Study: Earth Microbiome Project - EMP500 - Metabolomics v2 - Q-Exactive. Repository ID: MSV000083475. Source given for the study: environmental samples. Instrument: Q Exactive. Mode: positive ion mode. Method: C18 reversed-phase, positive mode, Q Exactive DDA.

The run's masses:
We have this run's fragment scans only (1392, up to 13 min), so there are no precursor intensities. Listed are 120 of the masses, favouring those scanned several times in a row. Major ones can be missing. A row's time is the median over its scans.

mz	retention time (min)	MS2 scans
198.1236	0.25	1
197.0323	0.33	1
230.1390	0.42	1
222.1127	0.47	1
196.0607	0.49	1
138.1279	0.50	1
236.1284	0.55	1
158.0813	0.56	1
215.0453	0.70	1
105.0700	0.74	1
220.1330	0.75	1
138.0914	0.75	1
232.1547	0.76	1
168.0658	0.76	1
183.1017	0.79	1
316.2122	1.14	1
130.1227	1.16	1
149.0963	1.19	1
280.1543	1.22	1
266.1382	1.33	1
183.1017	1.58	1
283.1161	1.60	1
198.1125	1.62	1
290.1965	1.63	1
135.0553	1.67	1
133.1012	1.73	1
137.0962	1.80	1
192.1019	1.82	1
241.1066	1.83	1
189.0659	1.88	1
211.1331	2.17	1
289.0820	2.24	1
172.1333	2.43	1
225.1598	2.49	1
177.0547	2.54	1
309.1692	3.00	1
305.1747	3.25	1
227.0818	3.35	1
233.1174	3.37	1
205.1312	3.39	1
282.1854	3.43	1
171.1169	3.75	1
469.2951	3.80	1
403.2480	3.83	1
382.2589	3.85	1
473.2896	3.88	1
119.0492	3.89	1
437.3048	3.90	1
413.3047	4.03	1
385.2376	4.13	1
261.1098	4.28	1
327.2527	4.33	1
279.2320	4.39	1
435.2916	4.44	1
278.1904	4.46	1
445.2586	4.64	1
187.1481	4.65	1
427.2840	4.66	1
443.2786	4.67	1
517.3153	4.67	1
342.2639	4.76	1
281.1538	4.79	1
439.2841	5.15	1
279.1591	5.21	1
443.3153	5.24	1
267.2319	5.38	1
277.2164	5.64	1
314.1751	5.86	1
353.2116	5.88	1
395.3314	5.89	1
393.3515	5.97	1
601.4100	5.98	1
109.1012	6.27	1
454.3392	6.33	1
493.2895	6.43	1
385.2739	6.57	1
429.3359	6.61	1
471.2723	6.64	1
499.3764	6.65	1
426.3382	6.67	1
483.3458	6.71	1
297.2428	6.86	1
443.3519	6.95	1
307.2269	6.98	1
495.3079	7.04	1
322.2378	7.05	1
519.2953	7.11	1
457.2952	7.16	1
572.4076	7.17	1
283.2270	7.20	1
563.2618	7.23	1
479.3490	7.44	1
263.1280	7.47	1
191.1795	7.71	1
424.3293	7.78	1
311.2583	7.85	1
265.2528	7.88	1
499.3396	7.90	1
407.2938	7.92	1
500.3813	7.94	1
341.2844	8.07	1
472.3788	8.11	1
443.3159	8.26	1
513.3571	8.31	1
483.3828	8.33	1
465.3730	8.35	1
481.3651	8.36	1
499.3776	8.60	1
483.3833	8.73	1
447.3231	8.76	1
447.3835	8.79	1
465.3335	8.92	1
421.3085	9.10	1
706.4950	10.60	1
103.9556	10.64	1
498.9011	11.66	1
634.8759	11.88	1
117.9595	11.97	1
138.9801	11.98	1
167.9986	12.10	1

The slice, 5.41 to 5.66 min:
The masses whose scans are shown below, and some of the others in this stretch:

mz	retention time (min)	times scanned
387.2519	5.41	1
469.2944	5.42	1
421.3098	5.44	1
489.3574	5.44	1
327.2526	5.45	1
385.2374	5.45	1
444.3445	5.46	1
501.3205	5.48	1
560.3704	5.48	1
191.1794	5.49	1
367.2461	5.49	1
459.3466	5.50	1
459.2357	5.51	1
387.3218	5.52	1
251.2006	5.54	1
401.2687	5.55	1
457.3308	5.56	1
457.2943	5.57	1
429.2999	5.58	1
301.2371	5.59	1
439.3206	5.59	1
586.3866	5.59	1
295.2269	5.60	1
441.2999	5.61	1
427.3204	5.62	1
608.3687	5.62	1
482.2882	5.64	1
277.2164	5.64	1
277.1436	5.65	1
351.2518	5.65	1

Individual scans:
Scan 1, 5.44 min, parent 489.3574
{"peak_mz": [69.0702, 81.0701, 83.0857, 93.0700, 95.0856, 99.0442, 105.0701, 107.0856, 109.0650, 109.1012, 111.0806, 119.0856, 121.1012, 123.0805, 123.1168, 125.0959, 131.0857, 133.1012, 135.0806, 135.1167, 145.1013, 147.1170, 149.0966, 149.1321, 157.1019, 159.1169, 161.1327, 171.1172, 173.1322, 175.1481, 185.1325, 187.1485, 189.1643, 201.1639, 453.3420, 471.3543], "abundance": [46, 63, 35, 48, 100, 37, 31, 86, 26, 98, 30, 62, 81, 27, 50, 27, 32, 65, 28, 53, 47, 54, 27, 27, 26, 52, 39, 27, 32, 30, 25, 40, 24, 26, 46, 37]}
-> The ion is C30H49O5+. Confidence 1.00. Class: Prenol lipids.
Peaks:
- 69.0702 = C5H9+
- 81.0701 = C6H9+
- 83.0857 = C6H11+
- 93.0700 = C7H9+
- 95.0856 = C7H11+
- 99.0442 = C5H7O2+
- 105.0701 = C8H9+
- 107.0856 = C8H11+
- 109.0650 = C7H9O+
- 109.1012 = C8H13+
- 111.0806 = C7H11O+
- 119.0856 = C9H11+
- 123.0805 = C8H11O+
- 125.0959 = C8H13O+
- 135.0806 = C9H11O+
- 149.0966 = C10H13O+
- 185.1325 = C14H17+
- 189.1643 = C14H21+
- 201.1639 = C15H21+

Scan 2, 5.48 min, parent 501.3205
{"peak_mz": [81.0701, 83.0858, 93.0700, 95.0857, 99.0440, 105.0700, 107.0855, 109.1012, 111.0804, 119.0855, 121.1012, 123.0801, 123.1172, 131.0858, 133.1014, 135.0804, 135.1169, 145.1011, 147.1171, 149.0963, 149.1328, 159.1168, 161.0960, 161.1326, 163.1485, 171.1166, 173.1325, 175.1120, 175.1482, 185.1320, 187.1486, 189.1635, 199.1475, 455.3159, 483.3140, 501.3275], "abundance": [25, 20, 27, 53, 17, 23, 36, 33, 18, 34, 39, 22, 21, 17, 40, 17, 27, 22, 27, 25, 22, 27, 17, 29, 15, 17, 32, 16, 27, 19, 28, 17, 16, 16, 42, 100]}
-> Neutral losses: CH2O2 to 455.3159. Small ions: 163.1485 C12H19+, 149.0963 C10H13O+, 135.0804 C9H11O+, 123.0801 C8H11O+, 119.0855 C9H11+, 111.0804 C7H11O+, 109.1012 C8H13+, 107.0855 C8H11+, 105.0700 C8H9+, 99.0440 C5H7O2+, 95.0857 C7H11+, 93.0700 C7H9+, 83.0858 C6H11+, 81.0701 C6H9+.

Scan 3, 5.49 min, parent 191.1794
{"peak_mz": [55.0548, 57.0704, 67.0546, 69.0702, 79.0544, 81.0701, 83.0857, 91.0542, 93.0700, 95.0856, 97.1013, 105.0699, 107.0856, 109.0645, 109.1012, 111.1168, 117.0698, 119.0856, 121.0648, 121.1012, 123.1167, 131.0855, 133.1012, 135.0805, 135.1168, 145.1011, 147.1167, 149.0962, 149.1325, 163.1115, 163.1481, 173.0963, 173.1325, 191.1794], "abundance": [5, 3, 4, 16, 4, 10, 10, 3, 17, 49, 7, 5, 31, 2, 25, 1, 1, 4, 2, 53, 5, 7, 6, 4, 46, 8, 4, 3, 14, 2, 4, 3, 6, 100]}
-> The ion is C14H23+. Confidence 1.00.
Peaks:
- 55.0548 = C4H7+
- 57.0704 = C4H9+
- 67.0546 = C5H7+
- 69.0702 = C5H9+
- 79.0544 = C6H7+
- 81.0701 = C6H9+
- 83.0857 = C6H11+
- 91.0542 = C7H7+
- 93.0700 = C7H9+
- 95.0856 = C7H11+
- 97.1013 = C7H13+
- 105.0699 = C8H9+
- 107.0856 = C8H11+
- 109.1012 = C8H13+
- 119.0856 = C9H11+
- 163.1481 = C12H19+
- 191.1794 = precursor

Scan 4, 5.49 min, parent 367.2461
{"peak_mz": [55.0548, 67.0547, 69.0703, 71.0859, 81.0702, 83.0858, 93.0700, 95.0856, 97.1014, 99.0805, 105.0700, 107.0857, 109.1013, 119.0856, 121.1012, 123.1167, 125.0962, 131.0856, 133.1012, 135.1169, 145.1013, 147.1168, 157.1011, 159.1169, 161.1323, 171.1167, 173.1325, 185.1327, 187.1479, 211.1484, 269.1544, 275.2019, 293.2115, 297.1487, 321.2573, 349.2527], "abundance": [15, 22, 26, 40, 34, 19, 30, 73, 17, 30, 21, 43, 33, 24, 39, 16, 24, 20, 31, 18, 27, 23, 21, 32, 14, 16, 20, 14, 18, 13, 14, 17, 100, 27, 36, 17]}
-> Small ions: 125.0962 C8H13O+, 119.0856 C9H11+, 109.1013 C8H13+, 107.0857 C8H11+, 105.0700 C8H9+, 99.0805 C6H11O+, 97.1014 C7H13+, 95.0856 C7H11+, 93.0700 C7H9+, 83.0858 C6H11+, 81.0702 C6H9+, 71.0859 C5H11+, 69.0703 C5H9+, 67.0547 C5H7+, 55.0548 C4H7+.

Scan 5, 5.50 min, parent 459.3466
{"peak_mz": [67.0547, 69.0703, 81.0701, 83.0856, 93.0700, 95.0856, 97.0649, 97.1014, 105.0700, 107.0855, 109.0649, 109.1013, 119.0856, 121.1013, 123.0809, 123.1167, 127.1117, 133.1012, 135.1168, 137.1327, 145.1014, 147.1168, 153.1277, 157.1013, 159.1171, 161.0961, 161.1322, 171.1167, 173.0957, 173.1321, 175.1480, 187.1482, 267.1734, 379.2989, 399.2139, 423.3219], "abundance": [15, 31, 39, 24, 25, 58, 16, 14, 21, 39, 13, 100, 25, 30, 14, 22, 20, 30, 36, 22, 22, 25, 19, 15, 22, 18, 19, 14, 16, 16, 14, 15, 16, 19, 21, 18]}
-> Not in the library, but it fragments like Ergosterol peroxide (CC(C)C(C)C=CC(C)C1CCC2C1(C)CCC1C23C=CC2(CC(O)CCC12C)OO3) offset by +30.0106 = +CH2O. 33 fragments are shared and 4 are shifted. Likely C29H46O4, observed as [M+H]+. The link is tentative.
Peaks:
- 67.0547 = C5H7+
- 69.0703 = C5H9+
- 81.0701 = C6H9+
- 83.0856 = C6H11+
- 93.0700 = C7H9+
- 95.0856 = C7H11+
- 97.0649 = C6H9O+
- 97.1014 = C7H13+
- 105.0700 = C8H9+
- 107.0855 = C8H11+
- 109.0649 = C7H9O+
- 109.1013 = C8H13+
- 119.0856 = C9H11+
- 123.0809 = C8H11O+
- 127.1117 = C8H15O+
- 137.1327 = C10H17+
- 153.1277 = C10H17O+
- 161.0961 = C11H13O+
- 173.0957 = C12H13O+

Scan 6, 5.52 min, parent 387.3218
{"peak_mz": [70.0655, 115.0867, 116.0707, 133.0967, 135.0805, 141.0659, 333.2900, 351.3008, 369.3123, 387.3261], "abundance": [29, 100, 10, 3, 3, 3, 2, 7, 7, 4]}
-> Formula C21H42N2O4, ion [M+H]+. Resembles 3-hydroxyhexadecanoyl ornithine (CCCCCCCCCCCCCC(O)CC(=O)NC(CCCN)C(=O)O) but not peak for peak; possibly an isomer. Could also be (3-hydroxypentadecanoyl)lysine.
Peaks:
- 70.0655 = C4H8N+
- 115.0867 = C5H11N2O+
- 116.0707 = C5H10NO2+
- 351.3008 = C21H39N2O2+
- 369.3123 = C21H41N2O3+
- 387.3261 = precursor

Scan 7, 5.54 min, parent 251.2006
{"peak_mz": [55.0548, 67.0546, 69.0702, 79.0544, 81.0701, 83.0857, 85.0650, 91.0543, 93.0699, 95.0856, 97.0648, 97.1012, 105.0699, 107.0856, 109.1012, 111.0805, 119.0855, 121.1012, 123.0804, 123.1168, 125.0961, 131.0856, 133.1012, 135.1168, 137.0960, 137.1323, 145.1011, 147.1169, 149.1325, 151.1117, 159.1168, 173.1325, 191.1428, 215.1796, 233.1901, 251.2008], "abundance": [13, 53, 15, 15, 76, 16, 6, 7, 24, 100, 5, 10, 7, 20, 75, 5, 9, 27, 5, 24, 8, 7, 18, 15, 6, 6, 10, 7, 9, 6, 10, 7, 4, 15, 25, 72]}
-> The ion is C16H27O2+. Confidence 1.00.
Peaks:
- 55.0548 = C4H7+
- 67.0546 = C5H7+
- 69.0702 = C5H9+
- 79.0544 = C6H7+
- 81.0701 = C6H9+
- 83.0857 = C6H11+
- 85.0650 = C5H9O+
- 91.0543 = C7H7+
- 93.0699 = C7H9+
- 95.0856 = C7H11+
- 97.0648 = C6H9O+
- 97.1012 = C7H13+
- 105.0699 = C8H9+
- 107.0856 = C8H11+
- 109.1012 = C8H13+
- 111.0805 = C7H11O+
- 119.0855 = C9H11+
- 123.0804 = C8H11O+
- 125.0961 = C8H13O+
- 137.0960 = C9H13O+
- 137.1323 = C10H17+
- 151.1117 = C10H15O+
- 191.1428 = C13H19O+
- 215.1796 = C16H23+
- 233.1901 = C16H25O+
- 251.2008 = precursor

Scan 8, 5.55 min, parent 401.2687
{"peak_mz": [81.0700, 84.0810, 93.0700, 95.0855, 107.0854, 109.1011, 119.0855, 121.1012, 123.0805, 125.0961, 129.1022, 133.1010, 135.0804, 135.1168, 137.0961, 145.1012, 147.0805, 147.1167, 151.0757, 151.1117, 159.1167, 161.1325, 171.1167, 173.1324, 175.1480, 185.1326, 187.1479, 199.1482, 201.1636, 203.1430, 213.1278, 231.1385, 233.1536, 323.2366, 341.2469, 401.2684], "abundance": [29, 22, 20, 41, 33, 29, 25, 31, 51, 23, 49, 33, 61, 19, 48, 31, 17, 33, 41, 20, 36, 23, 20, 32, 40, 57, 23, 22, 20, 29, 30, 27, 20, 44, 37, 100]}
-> Neutral losses: C2H4O2 to 341.2469. Small ions: 151.1117 C10H15O+, 151.0757 C9H11O2+, 137.0961 C9H13O+, 135.0804 C9H11O+, 129.1022 C6H13N2O+, 125.0961 C8H13O+, 123.0805 C8H11O+, 119.0855 C9H11+, 109.1011 C8H13+, 107.0854 C8H11+, 95.0855 C7H11+, 93.0700 C7H9+, 84.0810 C5H10N+, 81.0700 C6H9+. Often a marker: 84.0810 (lysine or pipecolate immonium); isomers are possible.

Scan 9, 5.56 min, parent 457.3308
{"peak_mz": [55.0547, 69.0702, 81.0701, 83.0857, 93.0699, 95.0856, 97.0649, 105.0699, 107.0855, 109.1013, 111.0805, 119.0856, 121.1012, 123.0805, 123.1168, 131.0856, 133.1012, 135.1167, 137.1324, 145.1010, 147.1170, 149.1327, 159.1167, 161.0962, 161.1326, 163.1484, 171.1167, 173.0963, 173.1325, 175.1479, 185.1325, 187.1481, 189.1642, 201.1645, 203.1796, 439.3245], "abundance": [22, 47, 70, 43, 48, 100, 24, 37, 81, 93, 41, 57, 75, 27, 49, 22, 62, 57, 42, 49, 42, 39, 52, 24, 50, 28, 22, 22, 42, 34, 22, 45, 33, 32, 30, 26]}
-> The ion is C29H45O4+. Confidence 1.00.
Peaks:
- 55.0547 = C4H7+
- 69.0702 = C5H9+
- 81.0701 = C6H9+
- 83.0857 = C6H11+
- 93.0699 = C7H9+
- 95.0856 = C7H11+
- 97.0649 = C6H9O+
- 105.0699 = C8H9+
- 107.0855 = C8H11+
- 109.1013 = C8H13+
- 111.0805 = C7H11O+
- 119.0856 = C9H11+
- 123.0805 = C8H11O+
- 137.1324 = C10H17+
- 161.0962 = C11H13O+
- 163.1484 = C12H19+
- 173.0963 = C12H13O+
- 185.1325 = C14H17+
- 189.1642 = C14H21+
- 201.1645 = C15H21+
- 203.1796 = C15H23+

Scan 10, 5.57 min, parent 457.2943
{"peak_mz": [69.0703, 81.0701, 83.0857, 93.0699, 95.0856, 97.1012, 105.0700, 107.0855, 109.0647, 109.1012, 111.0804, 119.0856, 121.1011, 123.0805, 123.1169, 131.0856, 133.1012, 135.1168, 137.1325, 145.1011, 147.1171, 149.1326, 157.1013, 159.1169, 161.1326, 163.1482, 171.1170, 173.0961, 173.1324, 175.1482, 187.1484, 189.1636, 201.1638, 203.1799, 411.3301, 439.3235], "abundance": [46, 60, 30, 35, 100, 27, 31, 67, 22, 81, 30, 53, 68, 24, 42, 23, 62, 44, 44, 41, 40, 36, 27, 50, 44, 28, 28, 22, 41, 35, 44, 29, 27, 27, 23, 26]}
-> The ion is C28H41O5+. Confidence 0.96.
Peaks:
- 69.0703 = C5H9+
- 81.0701 = C6H9+
- 83.0857 = C6H11+
- 93.0699 = C7H9+
- 95.0856 = C7H11+
- 97.1012 = C7H13+
- 105.0700 = C8H9+
- 107.0855 = C8H11+
- 109.0647 = C7H9O+
- 109.1012 = C8H13+
- 111.0804 = C7H11O+
- 119.0856 = C9H11+
- 123.0805 = C8H11O+
- 137.1325 = C10H17+
- 163.1482 = C12H19+
- 173.0961 = C12H13O+
- 189.1636 = C14H21+
- 201.1638 = C15H21+
- 203.1799 = C15H23+

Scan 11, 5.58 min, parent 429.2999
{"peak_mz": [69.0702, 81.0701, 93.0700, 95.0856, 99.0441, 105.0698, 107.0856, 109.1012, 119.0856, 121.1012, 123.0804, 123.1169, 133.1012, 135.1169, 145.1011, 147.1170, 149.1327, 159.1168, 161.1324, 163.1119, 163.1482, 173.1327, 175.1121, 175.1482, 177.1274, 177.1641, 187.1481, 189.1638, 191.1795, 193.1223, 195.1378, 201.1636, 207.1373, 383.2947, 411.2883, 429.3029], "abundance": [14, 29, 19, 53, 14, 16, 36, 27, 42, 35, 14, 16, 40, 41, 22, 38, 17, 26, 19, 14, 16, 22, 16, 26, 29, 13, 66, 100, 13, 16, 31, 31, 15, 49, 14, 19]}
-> The ion is C27H41O4+. Confidence 1.00.
Peaks:
- 69.0702 = C5H9+
- 81.0701 = C6H9+
- 93.0700 = C7H9+
- 95.0856 = C7H11+
- 99.0441 = C5H7O2+
- 105.0698 = C8H9+
- 107.0856 = C8H11+
- 109.1012 = C8H13+
- 119.0856 = C9H11+
- 123.0804 = C8H11O+
- 163.1119 = C11H15O+
- 163.1482 = C12H19+
- 175.1121 = C12H15O+
- 177.1274 = C12H17O+
- 177.1641 = C13H21+
- 189.1638 = C14H21+
- 191.1795 = C14H23+
- 193.1223 = C12H17O2+
- 195.1378 = C12H19O2+
- 201.1636 = C15H21+
- 207.1373 = C13H19O2+
- 383.2947 = C26H39O2+
- 411.2883 = C27H39O3+
- 429.3029 = precursor

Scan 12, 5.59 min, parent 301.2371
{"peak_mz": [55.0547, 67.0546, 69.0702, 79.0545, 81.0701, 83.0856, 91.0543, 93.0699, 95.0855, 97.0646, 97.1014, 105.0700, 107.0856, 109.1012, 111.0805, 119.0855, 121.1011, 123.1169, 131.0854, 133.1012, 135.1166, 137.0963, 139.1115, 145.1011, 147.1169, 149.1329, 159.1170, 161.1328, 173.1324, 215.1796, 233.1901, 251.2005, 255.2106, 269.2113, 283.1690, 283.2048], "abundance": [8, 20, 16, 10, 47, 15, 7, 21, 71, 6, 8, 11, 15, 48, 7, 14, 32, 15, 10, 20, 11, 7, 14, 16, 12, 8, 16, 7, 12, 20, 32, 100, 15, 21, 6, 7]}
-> Ion C17H33O4+, likely [M+H]+ of C17H32O4; structure open. Confidence 0.98. Class: Fatty Acyls.
Candidates for C17H32O4 [M+H]+, with the chance of each:
- 0.49 methyl 16-hydroxy-9-oxohexadecanoate, COC(=O)CCCCCCCC(=O)CCCCCCCO
- 0.05 methyl 16-hydroxy-8-oxohexadecanoate, COC(=O)CCCCCCC(=O)CCCCCCCCO
- 0.46 other
Peaks:
- 55.0547 = C4H7+
- 67.0546 = C5H7+
- 69.0702 = C5H9+
- 79.0545 = C6H7+
- 81.0701 = C6H9+
- 83.0856 = C6H11+
- 91.0543 = C7H7+
- 93.0699 = C7H9+
- 95.0855 = C7H11+
- 97.0646 = C6H9O+
- 97.1014 = C7H13+
- 105.0700 = C8H9+
- 107.0856 = C8H11+
- 109.1012 = C8H13+
- 111.0805 = C7H11O+
- 119.0855 = C9H11+
- 137.0963 = C9H13O+
- 139.1115 = C9H15O+
- 215.1796 = C16H23+
- 233.1901 = C16H25O+
- 251.2005 = C16H27O2+
- 269.2113 = C16H29O3+

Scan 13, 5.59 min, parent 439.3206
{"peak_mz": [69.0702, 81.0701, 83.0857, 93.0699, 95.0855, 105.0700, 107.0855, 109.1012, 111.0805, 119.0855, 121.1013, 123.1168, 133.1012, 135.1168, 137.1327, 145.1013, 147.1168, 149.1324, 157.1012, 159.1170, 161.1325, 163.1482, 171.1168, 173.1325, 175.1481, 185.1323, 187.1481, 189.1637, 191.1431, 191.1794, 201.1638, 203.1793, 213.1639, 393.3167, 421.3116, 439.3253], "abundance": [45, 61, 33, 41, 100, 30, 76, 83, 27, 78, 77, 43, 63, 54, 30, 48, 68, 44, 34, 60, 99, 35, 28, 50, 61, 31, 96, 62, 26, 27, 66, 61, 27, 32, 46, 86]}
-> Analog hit: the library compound | CC(=CCCC(C)C1CCC2(C)C3=CCC4C(C)(C)C(=O)CCC4(C)C3CCC12C)C(=O)O | [M+H]+ | delta -16.0313 | -CH4. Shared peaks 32, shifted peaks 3. That gives C29H42O3 ([M+H]+). Treat the relationship as a lead only.
Peaks:
- 69.0702 = C5H9+
- 81.0701 = C6H9+
- 83.0857 = C6H11+
- 93.0699 = C7H9+
- 95.0855 = C7H11+
- 105.0700 = C8H9+
- 107.0855 = C8H11+
- 109.1012 = C8H13+
- 111.0805 = C7H11O+
- 119.0855 = C9H11+
- 137.1327 = C10H17+
- 163.1482 = C12H19+
- 185.1323 = C14H17+
- 189.1637 = C14H21+
- 191.1431 = C13H19O+
- 201.1638 = C15H21+
- 203.1793 = C15H23+
- 421.3116 = C29H41O2+
- 439.3253 = precursor

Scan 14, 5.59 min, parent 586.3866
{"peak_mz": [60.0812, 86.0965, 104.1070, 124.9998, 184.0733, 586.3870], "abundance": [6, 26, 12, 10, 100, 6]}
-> Level 3: LPC 23:4 | C31H56NO7P | [M+H]+.
Peaks:
- 60.0812 = C3H10N+
- 86.0965 = C5H12N+
- 104.1070 = C5H14NO+
- 124.9998 = C2H6O4P+
- 184.0733 = C5H15NO4P+
- 586.3870 = precursor

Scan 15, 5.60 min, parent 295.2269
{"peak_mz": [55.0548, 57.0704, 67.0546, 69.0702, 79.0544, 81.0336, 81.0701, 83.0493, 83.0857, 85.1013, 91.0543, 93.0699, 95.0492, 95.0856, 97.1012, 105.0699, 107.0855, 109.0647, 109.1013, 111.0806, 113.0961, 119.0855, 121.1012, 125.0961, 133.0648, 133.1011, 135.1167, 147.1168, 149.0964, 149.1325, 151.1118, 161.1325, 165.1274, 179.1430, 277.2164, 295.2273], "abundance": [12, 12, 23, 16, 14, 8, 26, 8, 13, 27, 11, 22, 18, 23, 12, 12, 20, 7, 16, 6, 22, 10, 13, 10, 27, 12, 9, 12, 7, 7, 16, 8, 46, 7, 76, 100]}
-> The ion is C18H31O3+. Confidence 1.00.
Peaks:
- 55.0548 = C4H7+
- 57.0704 = C4H9+
- 67.0546 = C5H7+
- 69.0702 = C5H9+
- 79.0544 = C6H7+
- 81.0336 = C5H5O+
- 81.0701 = C6H9+
- 83.0493 = C5H7O+
- 83.0857 = C6H11+
- 85.1013 = C6H13+
- 91.0543 = C7H7+
- 93.0699 = C7H9+
- 95.0492 = C6H7O+
- 95.0856 = C7H11+
- 97.1012 = C7H13+
- 105.0699 = C8H9+
- 107.0855 = C8H11+
- 109.0647 = C7H9O+
- 109.1013 = C8H13+
- 111.0806 = C7H11O+
- 113.0961 = C7H13O+
- 119.0855 = C9H11+
- 125.0961 = C8H13O+
- 133.0648 = C9H9O+
- 149.0964 = C10H13O+
- 151.1118 = C10H15O+
- 165.1274 = C11H17O+
- 179.1430 = C12H19O+
- 277.2164 = C18H29O2+
- 295.2273 = precursor

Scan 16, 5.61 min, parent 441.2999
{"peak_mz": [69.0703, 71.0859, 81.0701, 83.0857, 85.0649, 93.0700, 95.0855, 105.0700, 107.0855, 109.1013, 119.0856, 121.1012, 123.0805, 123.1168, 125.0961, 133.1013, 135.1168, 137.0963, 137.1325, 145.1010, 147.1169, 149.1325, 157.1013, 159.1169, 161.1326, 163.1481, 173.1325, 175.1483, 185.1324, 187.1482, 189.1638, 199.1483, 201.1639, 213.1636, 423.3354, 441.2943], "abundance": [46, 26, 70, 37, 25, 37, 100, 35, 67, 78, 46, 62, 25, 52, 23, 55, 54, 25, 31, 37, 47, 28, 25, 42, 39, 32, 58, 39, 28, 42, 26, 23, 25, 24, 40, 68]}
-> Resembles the [M+H-H2O]+ spectrum of Asiatic Acid (CC1CCC2(C(=O)O)CCC3(C)C(=CCC4C5(C)CC(O)C(O)C(C)(CO)C5CCC43C)C2C1C, m/z 471.3469); the precursor differs by -C2H6. 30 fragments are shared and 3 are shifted. Ion formula C28H41O4+. Treat the relationship as a lead only.
Peaks:
- 69.0703 = C5H9+
- 81.0701 = C6H9+
- 93.0700 = C7H9+
- 95.0855 = C7H11+
- 105.0700 = C8H9+
- 107.0855 = C8H11+
- 109.1013 = C8H13+
- 119.0856 = C9H11+
- 125.0961 = C8H13O+
- 163.1481 = C12H19+
- 185.1324 = C14H17+
- 189.1638 = C14H21+
- 199.1483 = C15H19+
- 201.1639 = C15H21+
- 213.1636 = C16H21+

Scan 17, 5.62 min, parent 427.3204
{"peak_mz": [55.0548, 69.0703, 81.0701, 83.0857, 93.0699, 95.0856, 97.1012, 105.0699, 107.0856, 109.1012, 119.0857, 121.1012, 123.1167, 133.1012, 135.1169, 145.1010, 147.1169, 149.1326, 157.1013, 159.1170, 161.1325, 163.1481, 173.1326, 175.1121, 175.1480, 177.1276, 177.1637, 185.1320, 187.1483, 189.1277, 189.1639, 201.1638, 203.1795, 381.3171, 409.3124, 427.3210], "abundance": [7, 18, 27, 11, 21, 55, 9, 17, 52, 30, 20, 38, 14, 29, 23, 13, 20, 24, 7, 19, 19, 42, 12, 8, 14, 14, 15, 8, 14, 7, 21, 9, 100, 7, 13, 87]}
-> The ion is C28H43O3+. Confidence 0.99.
Peaks:
- 55.0548 = C4H7+
- 69.0703 = C5H9+
- 81.0701 = C6H9+
- 83.0857 = C6H11+
- 93.0699 = C7H9+
- 95.0856 = C7H11+
- 97.1012 = C7H13+
- 105.0699 = C8H9+
- 107.0856 = C8H11+
- 109.1012 = C8H13+
- 119.0857 = C9H11+
- 163.1481 = C12H19+
- 175.1121 = C12H15O+
- 177.1276 = C12H17O+
- 177.1637 = C13H21+
- 185.1320 = C14H17+
- 189.1277 = C13H17O+
- 189.1639 = C14H21+
- 201.1638 = C15H21+
- 203.1795 = C15H23+
- 427.3210 = precursor

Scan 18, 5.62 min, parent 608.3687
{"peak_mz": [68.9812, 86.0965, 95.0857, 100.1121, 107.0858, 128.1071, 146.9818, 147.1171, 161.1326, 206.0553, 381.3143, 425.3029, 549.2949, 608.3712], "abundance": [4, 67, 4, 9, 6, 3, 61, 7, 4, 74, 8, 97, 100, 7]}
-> Elutes with scan 14, and together they fit one molecule, C31H56NO7P, as [M+H]+ there and [M+Na]+ here. The ion is then C31H56NNaO7P+.
Peaks:
- 86.0965 = C5H12N+
- 100.1121 = C6H14N+
- 107.0858 = C8H11+
- 146.9818 = C2H5NaO4P+
- 206.0553 = C5H14NNaO4P+
- 549.2949 = C28H47NaO7P+
- 608.3712 = precursor

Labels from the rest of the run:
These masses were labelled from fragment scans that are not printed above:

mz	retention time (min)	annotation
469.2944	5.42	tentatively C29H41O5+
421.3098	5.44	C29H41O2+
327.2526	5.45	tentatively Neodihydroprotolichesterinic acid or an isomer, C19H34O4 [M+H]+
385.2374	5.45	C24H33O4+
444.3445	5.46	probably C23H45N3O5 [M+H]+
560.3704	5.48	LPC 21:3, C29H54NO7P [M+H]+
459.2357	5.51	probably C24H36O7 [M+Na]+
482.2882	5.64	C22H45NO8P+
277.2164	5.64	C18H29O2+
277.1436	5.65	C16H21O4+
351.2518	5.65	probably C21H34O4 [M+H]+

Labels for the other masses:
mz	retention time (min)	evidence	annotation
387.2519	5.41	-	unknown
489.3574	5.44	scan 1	C30H49O5+
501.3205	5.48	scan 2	unknown
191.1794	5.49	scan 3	C14H23+
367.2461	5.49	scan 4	unknown
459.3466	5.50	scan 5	probably C29H46O4 [M+H]+
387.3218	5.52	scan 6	tentatively 3-hydroxyhexadecanoyl ornithine or an isomer, C21H42N2O4 [M+H]+
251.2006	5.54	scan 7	C16H27O2+
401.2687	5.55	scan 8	unknown
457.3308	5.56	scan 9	C29H45O4+
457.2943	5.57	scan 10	C28H41O5+
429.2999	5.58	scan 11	C27H41O4+
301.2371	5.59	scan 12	probably C17H32O4 [M+H]+
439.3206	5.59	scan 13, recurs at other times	probably C29H42O3 [M+H]+ (perhaps background, or a peak's tail)
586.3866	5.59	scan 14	LPC 23:4, C31H56NO7P [M+H]+
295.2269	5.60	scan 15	C18H31O3+
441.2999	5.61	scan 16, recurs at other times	C28H41O4+ (perhaps background, or a peak's tail)
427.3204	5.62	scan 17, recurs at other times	C28H43O3+ (perhaps background, or a peak's tail)
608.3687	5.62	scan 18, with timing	probably [M+Na]+ of the molecule that gives 586.3866 (LPC 23:4)

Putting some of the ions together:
- At 5.59 min, 2 masses probably come from one molecule, LPC 23:4 (C31H56NO7P): 586.3866 [M+H]+ and 608.3687 [M+Na]+.